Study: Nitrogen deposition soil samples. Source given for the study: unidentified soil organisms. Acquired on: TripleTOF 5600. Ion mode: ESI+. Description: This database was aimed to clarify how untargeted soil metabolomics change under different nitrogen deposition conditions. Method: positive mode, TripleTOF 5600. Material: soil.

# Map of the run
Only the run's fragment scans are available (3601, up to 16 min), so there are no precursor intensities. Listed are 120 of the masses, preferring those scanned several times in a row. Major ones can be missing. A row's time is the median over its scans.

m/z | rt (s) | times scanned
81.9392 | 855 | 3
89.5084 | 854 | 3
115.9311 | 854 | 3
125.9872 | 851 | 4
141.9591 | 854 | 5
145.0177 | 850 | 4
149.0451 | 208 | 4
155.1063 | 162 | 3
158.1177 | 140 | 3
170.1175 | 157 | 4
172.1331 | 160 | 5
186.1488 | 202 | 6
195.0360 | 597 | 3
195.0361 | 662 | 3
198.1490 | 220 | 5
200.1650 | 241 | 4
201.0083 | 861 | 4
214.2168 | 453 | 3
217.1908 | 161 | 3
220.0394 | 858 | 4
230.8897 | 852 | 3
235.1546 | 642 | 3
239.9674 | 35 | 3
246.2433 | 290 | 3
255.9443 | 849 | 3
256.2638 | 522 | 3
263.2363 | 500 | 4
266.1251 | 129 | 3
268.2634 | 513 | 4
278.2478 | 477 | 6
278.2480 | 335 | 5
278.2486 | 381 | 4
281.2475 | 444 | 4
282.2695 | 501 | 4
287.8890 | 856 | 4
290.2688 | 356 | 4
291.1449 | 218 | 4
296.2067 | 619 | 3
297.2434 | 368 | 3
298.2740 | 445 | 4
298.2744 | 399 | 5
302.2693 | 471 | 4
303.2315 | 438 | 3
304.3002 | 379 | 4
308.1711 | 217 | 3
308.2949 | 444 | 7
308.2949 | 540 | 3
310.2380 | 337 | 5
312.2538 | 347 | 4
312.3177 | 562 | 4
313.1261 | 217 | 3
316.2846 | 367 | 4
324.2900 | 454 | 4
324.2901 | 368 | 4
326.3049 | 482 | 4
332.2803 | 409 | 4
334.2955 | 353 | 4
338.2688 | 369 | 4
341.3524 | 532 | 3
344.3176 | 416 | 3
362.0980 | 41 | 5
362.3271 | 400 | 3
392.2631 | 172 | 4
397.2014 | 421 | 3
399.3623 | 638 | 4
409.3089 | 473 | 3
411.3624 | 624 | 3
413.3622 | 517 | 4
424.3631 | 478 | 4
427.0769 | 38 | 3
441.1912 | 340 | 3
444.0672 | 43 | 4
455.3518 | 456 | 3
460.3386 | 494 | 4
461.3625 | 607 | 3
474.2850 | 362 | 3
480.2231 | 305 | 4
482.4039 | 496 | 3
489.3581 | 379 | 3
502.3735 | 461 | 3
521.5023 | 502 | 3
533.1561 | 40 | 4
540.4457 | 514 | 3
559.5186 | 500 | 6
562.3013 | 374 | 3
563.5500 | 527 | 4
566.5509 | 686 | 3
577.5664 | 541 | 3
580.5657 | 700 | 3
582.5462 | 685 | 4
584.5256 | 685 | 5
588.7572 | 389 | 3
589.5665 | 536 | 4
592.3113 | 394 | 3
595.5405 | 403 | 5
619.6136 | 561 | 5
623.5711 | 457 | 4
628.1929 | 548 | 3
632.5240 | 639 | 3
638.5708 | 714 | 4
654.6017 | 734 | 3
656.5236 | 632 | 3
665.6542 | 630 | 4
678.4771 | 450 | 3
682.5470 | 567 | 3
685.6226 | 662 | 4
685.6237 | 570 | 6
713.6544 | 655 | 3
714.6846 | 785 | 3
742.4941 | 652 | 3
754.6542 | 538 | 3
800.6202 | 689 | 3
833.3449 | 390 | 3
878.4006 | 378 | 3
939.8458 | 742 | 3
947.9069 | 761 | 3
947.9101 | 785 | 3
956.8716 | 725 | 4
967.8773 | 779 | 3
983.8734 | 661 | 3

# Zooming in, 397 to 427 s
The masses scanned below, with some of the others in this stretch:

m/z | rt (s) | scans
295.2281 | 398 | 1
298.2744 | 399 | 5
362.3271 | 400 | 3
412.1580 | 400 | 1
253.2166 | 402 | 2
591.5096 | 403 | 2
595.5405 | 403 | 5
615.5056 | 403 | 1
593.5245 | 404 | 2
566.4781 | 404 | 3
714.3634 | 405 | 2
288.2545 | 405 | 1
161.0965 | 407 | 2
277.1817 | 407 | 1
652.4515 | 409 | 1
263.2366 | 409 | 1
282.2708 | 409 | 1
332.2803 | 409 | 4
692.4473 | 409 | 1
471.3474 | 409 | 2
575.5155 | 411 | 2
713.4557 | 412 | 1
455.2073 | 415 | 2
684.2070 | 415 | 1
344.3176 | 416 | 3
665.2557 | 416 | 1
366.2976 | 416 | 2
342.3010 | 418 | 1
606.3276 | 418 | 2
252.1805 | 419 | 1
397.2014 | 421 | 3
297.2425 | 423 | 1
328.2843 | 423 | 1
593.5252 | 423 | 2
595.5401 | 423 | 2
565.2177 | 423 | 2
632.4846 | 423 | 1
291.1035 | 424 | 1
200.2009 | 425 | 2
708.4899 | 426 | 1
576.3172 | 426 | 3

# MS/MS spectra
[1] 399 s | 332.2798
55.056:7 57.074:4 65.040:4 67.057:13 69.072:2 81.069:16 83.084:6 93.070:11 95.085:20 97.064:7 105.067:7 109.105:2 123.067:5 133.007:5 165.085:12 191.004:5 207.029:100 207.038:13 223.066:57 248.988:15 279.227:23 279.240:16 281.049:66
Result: Ion formula probably C18H38NO4+. This scan alone may not settle the call. Much of the strong signal is not assigned to this ion.

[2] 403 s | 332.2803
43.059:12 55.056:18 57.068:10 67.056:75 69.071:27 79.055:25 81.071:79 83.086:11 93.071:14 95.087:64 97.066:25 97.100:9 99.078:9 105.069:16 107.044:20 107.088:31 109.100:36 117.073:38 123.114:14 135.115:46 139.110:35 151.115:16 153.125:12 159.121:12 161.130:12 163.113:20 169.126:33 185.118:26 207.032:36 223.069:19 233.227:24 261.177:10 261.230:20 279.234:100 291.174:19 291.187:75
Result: Ion formula probably C18H38NO4+. This scan alone may not settle the call. Much of the strong signal is not assigned to this ion.

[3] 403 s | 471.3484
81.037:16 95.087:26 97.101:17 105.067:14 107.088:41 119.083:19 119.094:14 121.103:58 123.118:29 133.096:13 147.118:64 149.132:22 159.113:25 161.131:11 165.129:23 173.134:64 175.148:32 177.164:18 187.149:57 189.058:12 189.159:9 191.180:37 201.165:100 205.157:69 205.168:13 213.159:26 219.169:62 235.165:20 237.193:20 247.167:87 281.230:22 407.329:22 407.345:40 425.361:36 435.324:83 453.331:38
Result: Ion formula C30H47O4+; adduct and structure open.

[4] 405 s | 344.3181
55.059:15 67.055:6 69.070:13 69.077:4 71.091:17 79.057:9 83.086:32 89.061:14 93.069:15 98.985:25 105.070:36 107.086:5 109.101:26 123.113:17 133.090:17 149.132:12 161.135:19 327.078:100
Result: Ion formula C20H42NO3+; adduct and structure open. This scan alone may not settle the call.

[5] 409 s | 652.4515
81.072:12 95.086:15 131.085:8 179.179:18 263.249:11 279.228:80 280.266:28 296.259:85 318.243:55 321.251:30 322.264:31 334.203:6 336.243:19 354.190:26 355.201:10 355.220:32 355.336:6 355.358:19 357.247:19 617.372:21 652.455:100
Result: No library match. No formula scored well. Small ions: 95.086 C7H11+, 81.072 C6H9+.

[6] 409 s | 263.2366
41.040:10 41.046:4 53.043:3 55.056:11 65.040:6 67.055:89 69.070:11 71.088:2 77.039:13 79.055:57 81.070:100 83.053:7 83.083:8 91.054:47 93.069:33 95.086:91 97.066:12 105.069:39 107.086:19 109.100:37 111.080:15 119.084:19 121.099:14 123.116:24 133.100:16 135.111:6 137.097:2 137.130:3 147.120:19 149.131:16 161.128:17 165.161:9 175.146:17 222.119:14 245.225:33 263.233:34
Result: Ion formula C18H31O+; adduct and structure open. (p = 1.00).
Peak formulas, by exact mass: 41.040 C3H5+ | 65.040 C5H5+ (loss of C13H26O) | 67.055 C5H7+ (loss of C13H24O) | 69.070 C5H9+ (loss of C13H22O) | 77.039 C6H5+ (loss of C12H26O) | 79.055 C6H7+ (loss of C12H24O) | 81.070 C6H9+ (loss of C12H22O) | 91.054 C7H7+ (loss of C11H24O) | 93.069 C7H9+ (loss of C11H22O) | 95.086 C7H11+ (loss of C11H20O) | 97.066 C6H9O+ (loss of C12H22) | 105.069 C8H9+ (loss of C10H22O) | 107.086 C8H11+ (loss of C10H20O) | 109.100 C8H13+ (loss of C10H18O) | 111.080 C7H11O+ (loss of C11H20) | 123.116 C9H15+ (loss of C9H16O) | 133.100 C10H13+ (loss of C8H18O) | 245.225 C18H29+ (loss of H2O)

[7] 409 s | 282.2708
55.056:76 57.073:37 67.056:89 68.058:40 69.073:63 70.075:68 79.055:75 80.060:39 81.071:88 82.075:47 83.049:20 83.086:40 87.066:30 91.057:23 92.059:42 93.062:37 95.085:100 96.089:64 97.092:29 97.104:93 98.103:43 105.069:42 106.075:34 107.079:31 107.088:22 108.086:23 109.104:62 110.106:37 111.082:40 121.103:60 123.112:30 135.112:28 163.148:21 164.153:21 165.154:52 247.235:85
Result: Ion formula probably C18H34NO+. The selected precursor is its M+2 isotope peak.

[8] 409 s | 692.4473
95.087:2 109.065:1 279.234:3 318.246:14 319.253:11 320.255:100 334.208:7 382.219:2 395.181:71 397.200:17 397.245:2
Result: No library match. Tentative formulas, best first: C35H67NO10P+, score 0.08.

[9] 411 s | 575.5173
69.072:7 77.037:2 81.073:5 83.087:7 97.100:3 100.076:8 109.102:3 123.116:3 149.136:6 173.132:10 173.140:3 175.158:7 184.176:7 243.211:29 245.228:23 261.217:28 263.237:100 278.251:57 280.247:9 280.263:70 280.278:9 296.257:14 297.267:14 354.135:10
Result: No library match. Tentative formulas, best first: C36H67N2O3+, score 0.16.

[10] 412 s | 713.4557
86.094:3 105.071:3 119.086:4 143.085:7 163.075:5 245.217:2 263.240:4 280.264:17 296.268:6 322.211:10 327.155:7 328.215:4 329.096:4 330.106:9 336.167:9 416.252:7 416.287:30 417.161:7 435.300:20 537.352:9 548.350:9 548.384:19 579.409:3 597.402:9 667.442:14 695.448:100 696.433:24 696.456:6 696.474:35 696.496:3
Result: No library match. No formula scored well. Mass differences fit NH3 to 696.433, H2O to 695.448.

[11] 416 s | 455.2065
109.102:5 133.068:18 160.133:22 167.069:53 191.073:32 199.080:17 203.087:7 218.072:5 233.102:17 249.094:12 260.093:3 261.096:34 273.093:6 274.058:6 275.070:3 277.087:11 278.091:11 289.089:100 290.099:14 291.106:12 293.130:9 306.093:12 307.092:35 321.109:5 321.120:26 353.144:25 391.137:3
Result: Ion formula probably C26H31O7+. This scan alone may not settle the call. Much of the strong signal is not assigned to this ion.

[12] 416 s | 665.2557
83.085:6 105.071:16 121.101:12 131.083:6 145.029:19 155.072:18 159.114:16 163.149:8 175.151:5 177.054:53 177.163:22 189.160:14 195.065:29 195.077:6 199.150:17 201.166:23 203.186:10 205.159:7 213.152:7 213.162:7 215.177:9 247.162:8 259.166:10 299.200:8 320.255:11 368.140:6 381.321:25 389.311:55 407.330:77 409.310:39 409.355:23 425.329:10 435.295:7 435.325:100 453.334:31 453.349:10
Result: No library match. No formula scored well. Small ions: 163.149 C12H19+, 105.071 C8H9+, 83.085 C6H11+.

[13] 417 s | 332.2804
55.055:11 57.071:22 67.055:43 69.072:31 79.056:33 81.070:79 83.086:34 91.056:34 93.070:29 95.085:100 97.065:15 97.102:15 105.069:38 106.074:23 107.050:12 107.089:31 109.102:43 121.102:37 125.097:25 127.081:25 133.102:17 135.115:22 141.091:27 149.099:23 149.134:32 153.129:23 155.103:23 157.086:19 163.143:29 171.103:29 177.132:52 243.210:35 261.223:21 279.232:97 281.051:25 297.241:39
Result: C18H38NO4+; most likely C18H34O4 as [M+NH4]+. No structure assigned. (p = 0.91).
Peak formulas, by exact mass: 55.055 C4H7+ | 57.071 C4H9+ | 67.055 C5H7+ | 81.070 C6H9+ | 83.086 C6H11+ | 91.056 C7H7+ | 93.070 C7H9+ | 95.085 C7H11+ | 97.065 C6H9O+ | 97.102 C7H13+ | 105.069 C8H9+ | 107.050 C7H7O+ | 109.102 C8H13+ | 121.102 C9H13+ | 125.097 C8H13O+ | 133.102 C10H13+ | 141.091 C8H13O2+ | 149.134 C11H17+ | 153.129 C10H17O+ | 157.086 C8H13O3+ | 171.103 C9H15O3+ | 243.210 C18H27+ | 261.223 C18H29O+ | 279.232 C18H31O2+ (loss of 2 H2O + NH3) | 297.241 C18H33O3+ (loss of H2O + NH3)

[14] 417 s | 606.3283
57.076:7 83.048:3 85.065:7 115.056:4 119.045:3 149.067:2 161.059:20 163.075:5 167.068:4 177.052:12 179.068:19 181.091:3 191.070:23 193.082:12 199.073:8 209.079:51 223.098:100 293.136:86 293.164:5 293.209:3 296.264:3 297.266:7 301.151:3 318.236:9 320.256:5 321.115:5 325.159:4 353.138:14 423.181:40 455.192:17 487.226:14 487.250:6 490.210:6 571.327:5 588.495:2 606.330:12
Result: C32H48NO10+; most likely C32H44O10 as [M+NH4]+. No structure assigned. (p = 0.90).
Possible structures for C32H44O10 [M+NH4]+ (probability): COc1cc(C(OC)C(COC(=O)CC(C)C)Oc2c(OC)cc(C=CCOC(=O)CC(C)C)cc2OC)ccc1O (in silico): 15% | COc1cc(C=CCOC(=O)CC(C)C)ccc1OC(COC(=O)CC(C)C)C(OC)c1cc(OC)c(O)c(OC)c1 (in silico): 4% | none of these: 81%
Peak formulas, by exact mass: 85.065 C5H9O+ | 161.059 C10H9O2+ | 163.075 C10H11O2+ | 191.070 C11H11O3+ | 209.079 C11H13O4+ | 223.098 C12H15O4+ | 293.136 C16H21O5+ | 321.115 C20H17O4+ | 455.192 C22H31O10+ (loss of C10H17N) | 487.250 C31H35O5+ | 490.210 C25H32NO9+ (loss of C7H16O) | 606.330 C32H48NO10+ precursor

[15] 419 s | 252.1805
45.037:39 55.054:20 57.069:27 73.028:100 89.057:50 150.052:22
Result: [M+NH4]+ of C11H22O5; a weak lead is 2-[2-(2-butoxyethoxy)ethoxy]ethyl formate, CCCCOCCOCCOCCOC=O or something close to it. (p = 0.52).
Possible structures for C11H22O5 [M+NH4]+ (probability): 2-[2-(2-butoxyethoxy)ethoxy]ethyl formate, CCCCOCCOCCOCCOC=O: 41% | none of these: 59%
Peak formulas, by exact mass: 55.054 C4H7+ | 57.069 C4H9+ (loss of C7H17NO5) | 73.028 C3H5O2+

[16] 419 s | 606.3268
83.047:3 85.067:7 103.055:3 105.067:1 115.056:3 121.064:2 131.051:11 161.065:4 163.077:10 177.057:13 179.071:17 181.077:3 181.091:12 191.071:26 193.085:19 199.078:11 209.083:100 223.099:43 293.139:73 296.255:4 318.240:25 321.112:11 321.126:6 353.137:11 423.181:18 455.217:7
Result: Ion formula C32H48NO10+; adduct and structure open. (p = 0.95).
Peak formulas, by exact mass: 163.077 C10H11O2+ | 179.071 C10H11O3+ | 191.071 C11H11O3+ | 193.085 C11H13O3+ | 209.083 C11H13O4+ | 293.139 C16H21O5+ | 321.112 C20H17O4+ | 321.126 C24H17O+

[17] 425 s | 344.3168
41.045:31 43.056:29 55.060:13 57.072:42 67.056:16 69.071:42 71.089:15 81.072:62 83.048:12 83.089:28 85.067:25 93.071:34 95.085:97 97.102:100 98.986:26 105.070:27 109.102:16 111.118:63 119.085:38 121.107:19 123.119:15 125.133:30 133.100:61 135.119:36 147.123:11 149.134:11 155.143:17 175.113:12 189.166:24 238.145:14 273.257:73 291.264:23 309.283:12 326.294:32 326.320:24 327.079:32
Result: Ion formula C20H42NO3+; adduct and structure open. (p = 0.97).
Possible structures for C20H38O3 [M+NH4]+ (probability): 15-oxoicosanoic acid, CCCCCC(=O)CCCCCCCCCCCCCC(=O)O: 6% | 14-oxoicosanoic acid, CCCCCCC(=O)CCCCCCCCCCCCC(=O)O: 5% | none of these: 89%
Peak formulas, by exact mass: 67.056 C5H7+ | 69.071 C5H9+ | 83.048 C5H7O+ | 93.071 C7H9+ | 95.085 C7H11+ | 97.102 C7H13+ | 105.070 C8H9+ | 109.102 C8H13+ | 111.118 C8H15+ | 119.085 C9H11+ | 125.133 C9H17+ | 133.100 C10H13+ | 149.134 C11H17+ | 155.143 C10H19O+ (loss of C10H23NO2) | 273.257 C20H33+ | 309.283 C20H37O2+ (loss of H2O + NH3)

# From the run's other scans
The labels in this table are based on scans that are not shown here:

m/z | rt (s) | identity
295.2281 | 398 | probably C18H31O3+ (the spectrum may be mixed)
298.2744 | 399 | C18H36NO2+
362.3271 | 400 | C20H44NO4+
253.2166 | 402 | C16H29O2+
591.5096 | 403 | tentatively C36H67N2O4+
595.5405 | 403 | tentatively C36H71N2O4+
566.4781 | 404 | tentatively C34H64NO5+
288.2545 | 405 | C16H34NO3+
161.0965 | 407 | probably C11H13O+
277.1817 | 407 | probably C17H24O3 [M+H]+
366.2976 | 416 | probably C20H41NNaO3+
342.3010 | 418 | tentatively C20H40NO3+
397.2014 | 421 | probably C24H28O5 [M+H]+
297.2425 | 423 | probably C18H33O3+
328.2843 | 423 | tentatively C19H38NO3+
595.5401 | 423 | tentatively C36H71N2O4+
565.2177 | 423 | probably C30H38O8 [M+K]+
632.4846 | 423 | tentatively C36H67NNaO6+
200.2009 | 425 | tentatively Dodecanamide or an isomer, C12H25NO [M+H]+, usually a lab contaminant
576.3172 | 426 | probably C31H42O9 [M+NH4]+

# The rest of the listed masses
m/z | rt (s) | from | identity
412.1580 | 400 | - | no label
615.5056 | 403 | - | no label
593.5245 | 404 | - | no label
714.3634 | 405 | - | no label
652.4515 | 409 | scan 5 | no label
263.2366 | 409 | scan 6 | C18H31O+
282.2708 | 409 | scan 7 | perhaps an isotope peak of C18H34NO+
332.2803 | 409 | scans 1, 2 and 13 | probably C18H34O4 [M+NH4]+
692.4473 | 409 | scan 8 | no label
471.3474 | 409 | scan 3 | probably C30H47O4+
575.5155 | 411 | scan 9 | no label
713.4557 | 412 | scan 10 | no label
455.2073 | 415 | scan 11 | tentatively C26H31O7+ (the spectrum may be mixed)
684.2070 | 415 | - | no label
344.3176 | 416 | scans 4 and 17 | probably C20H42NO3+
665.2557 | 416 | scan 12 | no label
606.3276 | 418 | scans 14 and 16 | probably C32H44O10 [M+NH4]+
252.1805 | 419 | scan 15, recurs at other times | tentatively 2-[2-(2-butoxyethoxy)ethoxy]ethyl formate or an isomer, C11H22O5 [M+NH4]+, usually a lab contaminant (perhaps background, or a peak's tail)
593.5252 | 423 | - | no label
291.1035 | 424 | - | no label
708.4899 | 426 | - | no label